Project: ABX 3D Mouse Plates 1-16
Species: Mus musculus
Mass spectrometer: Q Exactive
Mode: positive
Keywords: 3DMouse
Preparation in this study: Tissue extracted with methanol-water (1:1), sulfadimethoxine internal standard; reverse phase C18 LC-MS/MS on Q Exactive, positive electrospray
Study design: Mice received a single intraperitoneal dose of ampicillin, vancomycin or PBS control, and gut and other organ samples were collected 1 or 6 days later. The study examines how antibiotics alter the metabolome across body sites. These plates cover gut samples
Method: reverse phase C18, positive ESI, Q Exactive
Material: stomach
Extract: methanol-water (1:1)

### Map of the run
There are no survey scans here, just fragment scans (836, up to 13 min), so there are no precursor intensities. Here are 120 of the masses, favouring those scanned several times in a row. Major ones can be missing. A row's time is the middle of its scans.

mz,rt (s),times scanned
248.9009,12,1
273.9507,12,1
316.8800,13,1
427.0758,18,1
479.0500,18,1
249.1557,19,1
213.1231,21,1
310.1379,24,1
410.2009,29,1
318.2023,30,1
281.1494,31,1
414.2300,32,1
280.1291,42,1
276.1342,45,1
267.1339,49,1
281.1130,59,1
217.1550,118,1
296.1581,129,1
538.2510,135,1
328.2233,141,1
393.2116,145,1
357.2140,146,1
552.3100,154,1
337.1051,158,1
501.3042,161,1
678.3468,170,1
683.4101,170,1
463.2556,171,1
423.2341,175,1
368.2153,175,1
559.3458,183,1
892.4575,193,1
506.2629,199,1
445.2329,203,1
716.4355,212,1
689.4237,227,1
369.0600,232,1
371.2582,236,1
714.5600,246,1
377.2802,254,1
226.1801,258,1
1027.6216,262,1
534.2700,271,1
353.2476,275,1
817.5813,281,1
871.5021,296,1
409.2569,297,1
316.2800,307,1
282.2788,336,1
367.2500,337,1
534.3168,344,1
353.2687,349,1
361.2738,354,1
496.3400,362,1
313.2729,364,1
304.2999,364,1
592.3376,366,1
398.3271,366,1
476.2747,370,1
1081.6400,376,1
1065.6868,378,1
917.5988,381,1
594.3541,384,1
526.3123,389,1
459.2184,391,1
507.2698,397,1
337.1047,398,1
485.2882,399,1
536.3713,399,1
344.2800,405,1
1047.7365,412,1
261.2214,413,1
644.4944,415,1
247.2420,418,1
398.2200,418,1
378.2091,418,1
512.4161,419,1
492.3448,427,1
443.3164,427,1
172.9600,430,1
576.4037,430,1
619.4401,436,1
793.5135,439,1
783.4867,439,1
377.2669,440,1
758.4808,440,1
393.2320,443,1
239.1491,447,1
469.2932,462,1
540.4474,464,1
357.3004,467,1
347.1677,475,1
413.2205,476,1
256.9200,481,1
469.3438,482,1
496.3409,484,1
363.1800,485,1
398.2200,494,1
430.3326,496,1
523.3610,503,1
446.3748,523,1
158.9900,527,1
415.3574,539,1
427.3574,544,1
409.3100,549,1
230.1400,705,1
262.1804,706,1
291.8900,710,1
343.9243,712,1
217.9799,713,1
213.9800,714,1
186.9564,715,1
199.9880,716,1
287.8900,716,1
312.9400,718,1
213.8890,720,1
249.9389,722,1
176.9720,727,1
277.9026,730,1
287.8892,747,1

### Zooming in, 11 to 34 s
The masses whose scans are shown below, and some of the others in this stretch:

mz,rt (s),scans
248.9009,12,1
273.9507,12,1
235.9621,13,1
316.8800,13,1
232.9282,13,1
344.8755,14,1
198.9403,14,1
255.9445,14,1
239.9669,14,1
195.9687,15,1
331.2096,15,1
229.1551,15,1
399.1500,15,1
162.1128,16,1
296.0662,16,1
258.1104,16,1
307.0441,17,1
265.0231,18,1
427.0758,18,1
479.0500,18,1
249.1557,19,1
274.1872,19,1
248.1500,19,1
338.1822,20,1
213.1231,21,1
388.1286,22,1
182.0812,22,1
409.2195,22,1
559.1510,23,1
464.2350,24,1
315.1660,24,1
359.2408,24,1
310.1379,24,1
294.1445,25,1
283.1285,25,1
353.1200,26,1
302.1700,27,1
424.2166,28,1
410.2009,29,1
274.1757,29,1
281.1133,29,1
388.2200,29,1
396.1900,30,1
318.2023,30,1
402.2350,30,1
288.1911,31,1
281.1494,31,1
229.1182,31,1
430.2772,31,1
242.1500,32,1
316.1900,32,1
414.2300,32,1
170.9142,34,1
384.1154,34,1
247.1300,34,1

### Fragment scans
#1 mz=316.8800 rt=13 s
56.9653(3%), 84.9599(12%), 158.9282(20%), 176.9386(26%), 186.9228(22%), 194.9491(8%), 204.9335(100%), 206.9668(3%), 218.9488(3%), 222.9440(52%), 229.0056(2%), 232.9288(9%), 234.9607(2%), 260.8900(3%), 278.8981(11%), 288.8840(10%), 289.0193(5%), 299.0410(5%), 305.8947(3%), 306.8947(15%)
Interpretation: Reads as inorganic or metal-containing ion.

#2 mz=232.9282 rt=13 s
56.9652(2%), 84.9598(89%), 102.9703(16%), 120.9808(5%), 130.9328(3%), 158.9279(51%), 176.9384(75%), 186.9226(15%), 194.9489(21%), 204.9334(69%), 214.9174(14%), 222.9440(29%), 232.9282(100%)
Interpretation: Reads as inorganic or metal-containing ion.

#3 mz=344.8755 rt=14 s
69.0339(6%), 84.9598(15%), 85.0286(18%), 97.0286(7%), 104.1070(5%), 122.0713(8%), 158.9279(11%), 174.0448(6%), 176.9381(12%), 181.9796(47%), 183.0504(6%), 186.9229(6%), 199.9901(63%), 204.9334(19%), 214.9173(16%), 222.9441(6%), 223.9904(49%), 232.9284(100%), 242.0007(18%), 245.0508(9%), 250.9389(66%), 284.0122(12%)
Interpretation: Reads as inorganic or metal-containing ion. A better scan would help confirm this.

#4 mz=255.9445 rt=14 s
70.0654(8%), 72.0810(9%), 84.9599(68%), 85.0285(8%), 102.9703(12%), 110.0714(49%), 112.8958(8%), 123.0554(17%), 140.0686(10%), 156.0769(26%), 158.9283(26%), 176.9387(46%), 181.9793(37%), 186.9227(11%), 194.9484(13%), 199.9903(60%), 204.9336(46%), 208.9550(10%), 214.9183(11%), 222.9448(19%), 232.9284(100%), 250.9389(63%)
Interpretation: Reads as inorganic or metal-containing ion.

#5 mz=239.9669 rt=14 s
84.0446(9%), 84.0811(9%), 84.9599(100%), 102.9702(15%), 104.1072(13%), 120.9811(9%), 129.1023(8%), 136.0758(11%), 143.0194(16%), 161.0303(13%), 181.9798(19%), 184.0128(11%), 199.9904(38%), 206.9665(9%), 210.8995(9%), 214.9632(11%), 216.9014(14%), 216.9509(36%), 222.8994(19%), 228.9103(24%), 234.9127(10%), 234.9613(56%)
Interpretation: No formula scored well. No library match.

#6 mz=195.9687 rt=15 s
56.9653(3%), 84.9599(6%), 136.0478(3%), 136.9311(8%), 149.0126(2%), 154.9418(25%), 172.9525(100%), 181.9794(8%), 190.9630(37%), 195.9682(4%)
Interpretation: Reads as inorganic or metal-containing ion.

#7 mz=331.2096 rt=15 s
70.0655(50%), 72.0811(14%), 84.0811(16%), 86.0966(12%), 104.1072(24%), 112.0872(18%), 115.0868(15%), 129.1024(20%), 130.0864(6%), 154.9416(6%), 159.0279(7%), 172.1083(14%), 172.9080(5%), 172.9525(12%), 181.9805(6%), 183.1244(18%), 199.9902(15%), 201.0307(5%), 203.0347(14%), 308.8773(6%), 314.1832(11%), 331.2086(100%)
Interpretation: Mass differences fit NH3 to 314.1832. By mass alone: 172.1083 C7H14N3O2+, 130.0864 C6H12NO2+, 129.1024 C6H13N2O+, 115.0868 C5H11N2O+, 112.0872 C5H10N3+, 104.1072 C5H14NO+, 86.0966 C5H12N+, 84.0811 C5H10N+, 72.0811 C4H10N+, 70.0655 C4H8N+. Commonly read as 104.1072 (choline), 86.0966 (leucine or isoleucine immonium), 84.0811 (lysine or pipecolate immonium), though other structures fit. Candidate ion formulas, none certain: C13H27N6O4+ 0.32. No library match.

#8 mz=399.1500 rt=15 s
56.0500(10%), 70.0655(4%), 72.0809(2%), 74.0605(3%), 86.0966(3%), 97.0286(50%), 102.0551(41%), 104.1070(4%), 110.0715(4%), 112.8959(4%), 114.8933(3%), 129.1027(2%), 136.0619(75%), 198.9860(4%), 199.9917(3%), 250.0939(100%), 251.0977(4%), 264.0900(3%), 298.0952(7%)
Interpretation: By mass alone: 136.0619 C5H6N5+, 102.0551 C4H8NO2+, 97.0286 C5H5O2+, 56.0500 C3H6N+. Commonly read as 136.0619 (protonated adenine), though other structures fit. No formula scored well. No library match.

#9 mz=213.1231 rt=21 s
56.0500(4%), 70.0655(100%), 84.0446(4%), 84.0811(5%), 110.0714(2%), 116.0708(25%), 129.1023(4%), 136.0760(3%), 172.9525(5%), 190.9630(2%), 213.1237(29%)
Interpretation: Likely Pro-Pro, O=C(O)C1CCCN1C(=O)C1CCCN1 or a close isomer (C10H16N2O3, [M+H]+). Likely class: Carboxylic acids and derivatives.
Peaks: 70.0655: C4H8N+; 84.0446: C4H6NO+; 84.0811: C5H10N+; 116.0708: C5H10NO2+ (C5H7NO lost); 129.1023: C6H13N2O+ (C4H4O2 lost); 213.1237: C10H17N2O3+ (precursor)

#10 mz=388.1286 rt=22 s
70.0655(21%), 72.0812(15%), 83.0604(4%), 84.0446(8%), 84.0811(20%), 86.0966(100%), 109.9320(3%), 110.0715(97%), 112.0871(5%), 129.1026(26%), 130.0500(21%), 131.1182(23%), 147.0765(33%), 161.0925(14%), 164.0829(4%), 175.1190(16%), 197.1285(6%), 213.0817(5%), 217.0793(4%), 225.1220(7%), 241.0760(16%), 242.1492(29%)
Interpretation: By mass alone: 161.0925 C6H13N2O3+, 147.0765 C5H11N2O3+, 131.1182 C6H15N2O+, 130.0500 C5H8NO3+, 129.1026 C6H13N2O+, 112.0871 C5H10N3+, 110.0715 C5H8N3+, 86.0966 C5H12N+, 84.0811 C5H10N+, 84.0446 C4H6NO+, 72.0812 C4H10N+, 70.0655 C4H8N+. Commonly read as 110.0715 (histidine immonium), 86.0966 (leucine or isoleucine immonium), 84.0811 (lysine or pipecolate immonium), though other structures fit. No formula scored well. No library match.

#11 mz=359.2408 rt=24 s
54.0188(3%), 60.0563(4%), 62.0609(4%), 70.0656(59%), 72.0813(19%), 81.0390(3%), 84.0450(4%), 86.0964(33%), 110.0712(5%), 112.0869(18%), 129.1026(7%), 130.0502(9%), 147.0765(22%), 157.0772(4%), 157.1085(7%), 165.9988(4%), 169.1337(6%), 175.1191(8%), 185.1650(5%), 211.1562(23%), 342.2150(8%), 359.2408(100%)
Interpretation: [M+H]+ of C15H30N6O4; a weak lead is Arg-Ala-Ile, CCC(C)C(NC(=O)C(C)NC(=O)C(N)CCCN=C(N)N)C(=O)O or something close to it. Likely class: Polypeptides. A better scan would help confirm this.
Candidates for C15H30N6O4 [M+H]+, with the chance of each: Arg-Ala-Ile, CCC(C)C(NC(=O)C(C)NC(=O)C(N)CCCN=C(N)N)C(=O)O 0.25; Arg-Ala-Leu, CC(C)CC(NC(=O)C(C)NC(=O)C(N)CCCN=C(N)N)C(=O)O 0.03; other 0.72
Peaks: 62.0609: C2H8NO+; 70.0656: C4H8N+; 72.0813: C4H10N+; 84.0450: C4H6NO+; 86.0964: C5H12N+; 110.0712: C5H8N3+; 112.0869: C5H10N3+; 129.1026: C6H13N2O+; 130.0502: C5H8NO3+; 147.0765: C5H11N2O3+; 157.0772: C10H9N2+; 157.1085: C6H13N4O+; 169.1337: C9H17N2O+; 175.1191: C6H15N4O2+; 185.1650: C10H21N2O+; 211.1562: C10H19N4O+; 342.2150: C15H28N5O4+ (NH3 lost); 359.2408: C15H31N6O4+ (precursor)

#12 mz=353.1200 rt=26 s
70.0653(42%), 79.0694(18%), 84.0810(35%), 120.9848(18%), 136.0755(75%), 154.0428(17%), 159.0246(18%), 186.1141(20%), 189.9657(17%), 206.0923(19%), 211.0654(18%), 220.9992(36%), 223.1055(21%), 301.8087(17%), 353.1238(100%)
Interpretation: By mass alone: 84.0810 C5H10N+, 70.0653 C4H8N+. Commonly read as 84.0810 (lysine or pipecolate immonium), 70.0653 (proline immonium), though other structures fit. No formula scored well. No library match.

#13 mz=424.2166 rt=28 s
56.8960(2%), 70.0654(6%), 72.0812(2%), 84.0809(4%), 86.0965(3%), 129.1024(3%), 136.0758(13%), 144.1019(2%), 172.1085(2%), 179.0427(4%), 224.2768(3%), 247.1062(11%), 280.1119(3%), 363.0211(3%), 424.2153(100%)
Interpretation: Ion C17H31N5NaO6+, likely [M+Na]+ of C17H31N5O6; structure open. Likely class: Polypeptides. A better scan would help confirm this.
Candidates for C17H31N5O6 [M+Na]+, with the chance of each: CCC(C)C(NC(=O)C(C)NC(=O)C(N)CCC(N)=O)C(=O)NC(C)C(=O)O (in silico) 0.12; CC(C)CC(NC(=O)C(C)NC(=O)C(N)CCC(N)=O)C(=O)NC(C)C(=O)O (in silico) 0.04; other 0.84
Peaks: 70.0654: C4H8N+; 72.0812: C4H10N+; 84.0809: C5H10N+; 86.0965: C5H12N+; 129.1024: C6H13N2O+; 136.0758: C8H10NO+; 144.1019: C7H14NO2+; 172.1085: C7H14N3O2+; 179.0427: C6H8N2NaO3+; 247.1062: C11H16N2NaO3+; 424.2153: C17H31N5NaO6+ (precursor)

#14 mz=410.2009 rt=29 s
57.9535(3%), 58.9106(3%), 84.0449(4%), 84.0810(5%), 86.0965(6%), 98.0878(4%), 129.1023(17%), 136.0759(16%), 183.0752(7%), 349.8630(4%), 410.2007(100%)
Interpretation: Ion C16H29N5NaO6+, likely [M+Na]+ of C16H29N5O6; structure open. A better scan would help confirm this.
Peaks: 84.0449: C4H6NO+; 84.0810: C5H10N+; 86.0965: C5H12N+; 129.1023: C6H13N2O+; 136.0759: C8H10NO+; 410.2007: C16H29N5NaO6+ (precursor)

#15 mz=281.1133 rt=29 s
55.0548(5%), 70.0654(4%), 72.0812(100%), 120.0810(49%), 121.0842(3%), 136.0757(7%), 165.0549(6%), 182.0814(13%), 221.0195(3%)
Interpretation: [M+H]+ of C13H16N2O5; a weak lead is H-phe-asp-oh, NC(Cc1ccccc1)C(=O)NC(CC(=O)O)C(=O)O or something close to it. Likely class: Carboxylic acids and derivatives. A better scan would help confirm this.
Peaks: 55.0548: C4H7+; 72.0812: C4H10N+; 120.0810: C8H10N+; 136.0757: C8H10NO+; 165.0549: C9H9O3+; 182.0814: C9H12NO3+ (C4H5NO2 lost)

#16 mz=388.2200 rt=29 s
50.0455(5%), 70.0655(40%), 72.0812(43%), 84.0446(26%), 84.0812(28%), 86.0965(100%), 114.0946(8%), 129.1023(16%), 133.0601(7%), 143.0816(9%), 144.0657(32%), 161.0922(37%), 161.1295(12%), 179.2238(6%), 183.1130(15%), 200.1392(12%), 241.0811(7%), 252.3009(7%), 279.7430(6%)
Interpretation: Appears at about the same time as scan 14, and together they fit one molecule, C16H29N5O6, as [M+Na]+ there and [M+H]+ here. That would make the ion C16H30N5O6+.
Candidates for C16H29N5O6 [M+H]+, with the chance of each: Gln-Leu-Gln, CC(C)CC(NC(=O)C(N)CCC(N)=O)C(=O)NC(CCC(N)=O)C(=O)O 0.12; other 0.88
Peaks: 70.0655: C4H8N+; 72.0812: C4H10N+; 84.0446: C4H6NO+; 84.0812: C5H10N+; 86.0965: C5H12N+; 129.1023: C6H13N2O+; 133.0601: C4H9N2O3+; 143.0816: C6H11N2O2+; 144.0657: C6H10NO3+; 161.0922: C6H13N2O3+; 161.1295: C7H17N2O2+; 183.1130: C9H15N2O2+; 200.1392: C9H18N3O2+

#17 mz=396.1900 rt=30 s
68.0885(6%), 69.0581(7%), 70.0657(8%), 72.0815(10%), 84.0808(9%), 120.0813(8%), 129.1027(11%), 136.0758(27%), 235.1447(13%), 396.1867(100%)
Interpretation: By mass alone: 136.0758 C8H10NO+, 129.1027 C6H13N2O+, 120.0813 C8H10N+, 84.0808 C5H10N+, 72.0815 C4H10N+, 70.0657 C4H8N+. Commonly read as 136.0758 (tyrosine immonium), 120.0813 (phenylalanine immonium), 84.0808 (lysine or pipecolate immonium), though other structures fit. Candidate ion formulas, none certain: C20H27N3NaO4+ 0.10. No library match.

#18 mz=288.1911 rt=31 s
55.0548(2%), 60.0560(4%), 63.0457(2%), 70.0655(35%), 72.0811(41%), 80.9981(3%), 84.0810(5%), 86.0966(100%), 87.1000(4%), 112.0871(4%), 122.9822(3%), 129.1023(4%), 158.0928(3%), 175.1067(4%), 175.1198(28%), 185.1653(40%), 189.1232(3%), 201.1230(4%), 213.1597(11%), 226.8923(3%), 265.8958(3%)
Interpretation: [M+H]+ of C13H25N3O4; a weak lead is Ile-Val-Gly, CCC(C)C(N)C(=O)NC(C(=O)NCC(=O)O)C(C)C or something close to it. Likely class: Polypeptides.
Candidates for C13H25N3O4 [M+H]+, with the chance of each: Ile-Val-Gly, CCC(C)C(N)C(=O)NC(C(=O)NCC(=O)O)C(C)C 0.43; Val-Ile-Gly, CCC(C)C(NC(=O)C(N)C(C)C)C(=O)NCC(=O)O 0.04; other 0.53
Peaks: 70.0655: C4H8N+; 72.0811: C4H10N+; 84.0810: C5H10N+; 86.0966: C5H12N+; 185.1653: C10H21N2O+; 201.1230: C9H17N2O3+ (C4H9NO lost); 213.1597: C11H21N2O2+ (C2H5NO2 lost)

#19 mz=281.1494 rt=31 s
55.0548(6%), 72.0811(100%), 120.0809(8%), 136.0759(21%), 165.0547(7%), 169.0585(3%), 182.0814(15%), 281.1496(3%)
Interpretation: [M+H]+ of Val-Tyr (C14H20N2O4); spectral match. CC(C)C(N)C(=O)NC(Cc1ccc(O)cc1)C(=O)O. Compound class: Organic acids and derivatives / Carboxylic acids and derivatives.
Peaks: 55.0548: C4H7+; 72.0811: C4H10N+ valine immonium; 136.0759: C8H10NO+ tyrosine immonium; 165.0547: C9H9O3+; 182.0814: C9H12NO3+ (C5H9NO lost); 281.1496: C14H21N2O4+ (precursor)

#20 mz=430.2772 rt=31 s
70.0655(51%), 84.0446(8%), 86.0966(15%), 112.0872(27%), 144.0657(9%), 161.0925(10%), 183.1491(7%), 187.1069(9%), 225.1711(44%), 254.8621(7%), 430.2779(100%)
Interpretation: Ion C18H36N7O5+, likely [M+H]+ of C18H35N7O5; structure open. Likely class: Polypeptides.
Peaks: 70.0655: C4H8N+; 84.0446: C4H6NO+; 86.0966: C5H12N+; 112.0872: C5H10N3+; 144.0657: C6H10NO3+; 161.0925: C6H13N2O3+; 183.1491: C10H19N2O+; 225.1711: C11H21N4O+; 430.2779: C18H36N7O5+ (precursor)

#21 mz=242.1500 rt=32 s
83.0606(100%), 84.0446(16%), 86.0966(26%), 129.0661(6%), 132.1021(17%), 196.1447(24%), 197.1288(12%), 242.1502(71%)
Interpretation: Composition C11H20N3O3+; not identified further. Likely class: Carboxylic acids and derivatives.
Candidates, with the chance of each: Gln-Leu, CC(C)CC(NC(=O)C(N)CCC(N)=O)C(=O)O as [M+H-H2O]+ 0.08; CC(C)CC1NC(=O)C(CCC(N)=O)NC1=O as [M+H]+ 0.06; Gln-Ile, CCC(C)C(NC(=O)C(N)CCC(N)=O)C(=O)O as [M+H-H2O]+ 0.03; other 0.83
Peaks: 83.0606: C4H7N2+; 84.0446: C4H6NO+; 86.0966: C5H12N+; 129.0661: C5H9N2O2+; 132.1021: C6H14NO2+; 196.1447: C10H18N3O+ (CH2O2 lost); 197.1288: C10H17N2O2+ (CH3NO lost); 242.1502: C11H20N3O3+ (precursor)

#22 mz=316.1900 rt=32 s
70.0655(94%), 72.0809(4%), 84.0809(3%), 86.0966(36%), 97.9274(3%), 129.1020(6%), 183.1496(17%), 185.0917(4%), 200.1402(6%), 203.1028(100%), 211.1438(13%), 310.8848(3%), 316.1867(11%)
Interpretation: By mass alone: 86.0966 C5H12N+, 70.0655 C4H8N+. Commonly read as 86.0966 (leucine or isoleucine immonium), 70.0655 (proline immonium), though other structures fit. No formula scored well. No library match.

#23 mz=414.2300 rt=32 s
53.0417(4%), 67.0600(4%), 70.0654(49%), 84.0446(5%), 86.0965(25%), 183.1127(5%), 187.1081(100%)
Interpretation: By mass alone: 86.0965 C5H12N+, 70.0654 C4H8N+. Commonly read as 86.0965 (leucine or isoleucine immonium), 70.0654 (proline immonium), though other structures fit. No formula scored well. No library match.

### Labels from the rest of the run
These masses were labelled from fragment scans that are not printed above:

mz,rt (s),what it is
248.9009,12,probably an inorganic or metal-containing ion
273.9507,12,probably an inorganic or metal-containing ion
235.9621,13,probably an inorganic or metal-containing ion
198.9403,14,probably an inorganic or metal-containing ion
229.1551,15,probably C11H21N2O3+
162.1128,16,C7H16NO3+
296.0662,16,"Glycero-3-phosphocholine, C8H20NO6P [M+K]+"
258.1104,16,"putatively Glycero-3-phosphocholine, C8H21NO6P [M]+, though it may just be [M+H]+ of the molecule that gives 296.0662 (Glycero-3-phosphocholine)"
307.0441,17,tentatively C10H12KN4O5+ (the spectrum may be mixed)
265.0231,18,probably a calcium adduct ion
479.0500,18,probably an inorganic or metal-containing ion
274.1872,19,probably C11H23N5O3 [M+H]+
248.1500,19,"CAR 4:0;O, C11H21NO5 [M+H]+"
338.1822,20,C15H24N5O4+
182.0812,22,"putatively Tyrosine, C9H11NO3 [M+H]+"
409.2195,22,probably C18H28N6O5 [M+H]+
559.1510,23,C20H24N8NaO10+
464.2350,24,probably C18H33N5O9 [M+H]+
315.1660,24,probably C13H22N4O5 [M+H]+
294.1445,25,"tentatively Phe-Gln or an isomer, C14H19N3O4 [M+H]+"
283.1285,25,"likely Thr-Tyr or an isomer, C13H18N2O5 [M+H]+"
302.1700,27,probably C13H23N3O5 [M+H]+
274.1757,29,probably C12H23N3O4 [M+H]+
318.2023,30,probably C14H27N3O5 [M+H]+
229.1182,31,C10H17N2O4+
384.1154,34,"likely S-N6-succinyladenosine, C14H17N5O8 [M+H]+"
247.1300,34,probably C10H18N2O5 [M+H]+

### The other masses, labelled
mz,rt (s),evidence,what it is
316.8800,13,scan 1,probably an inorganic or metal-containing ion
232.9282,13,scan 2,probably an inorganic or metal-containing ion
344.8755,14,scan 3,probably an inorganic or metal-containing ion
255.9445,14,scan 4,probably an inorganic or metal-containing ion
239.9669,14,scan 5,unassigned
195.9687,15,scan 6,probably an inorganic or metal-containing ion
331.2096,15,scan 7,unassigned
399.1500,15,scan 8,unassigned
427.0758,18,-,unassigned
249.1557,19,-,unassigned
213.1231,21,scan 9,"likely Pro-Pro or an isomer, C10H16N2O3 [M+H]+"
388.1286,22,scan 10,unassigned
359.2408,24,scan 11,"tentatively Arg-Ala-Ile or an isomer, C15H30N6O4 [M+H]+"
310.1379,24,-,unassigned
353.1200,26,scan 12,unassigned
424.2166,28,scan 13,probably C17H31N5O6 [M+Na]+
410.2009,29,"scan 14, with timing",probably [M+Na]+ of the molecule that gives 388.2200 (C16H29N5O6)
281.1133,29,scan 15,"tentatively H-phe-asp-oh or an isomer, C13H16N2O5 [M+H]+"
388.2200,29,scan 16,probably C16H29N5O6 [M+H]+
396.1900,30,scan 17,unassigned
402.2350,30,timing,probably [M+H]+ of the molecule that gives 424.2166 (C17H31N5O6)
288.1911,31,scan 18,"tentatively Ile-Val-Gly or an isomer, C13H25N3O4 [M+H]+"
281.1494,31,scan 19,"putatively Val-Tyr, C14H20N2O4 [M+H]+"
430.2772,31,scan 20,probably C18H35N7O5 [M+H]+
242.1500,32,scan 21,C11H20N3O3+
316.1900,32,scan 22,unassigned
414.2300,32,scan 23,unassigned
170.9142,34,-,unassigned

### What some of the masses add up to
- At 28 s, 2 masses probably come from one molecule, C17H31N5O6: 424.2166 [M+Na]+ and 402.2350 [M+H]+.
- At 29 s, 2 masses probably come from one molecule, C16H29N5O6: 388.2200 [M+H]+ and 410.2009 [M+Na]+.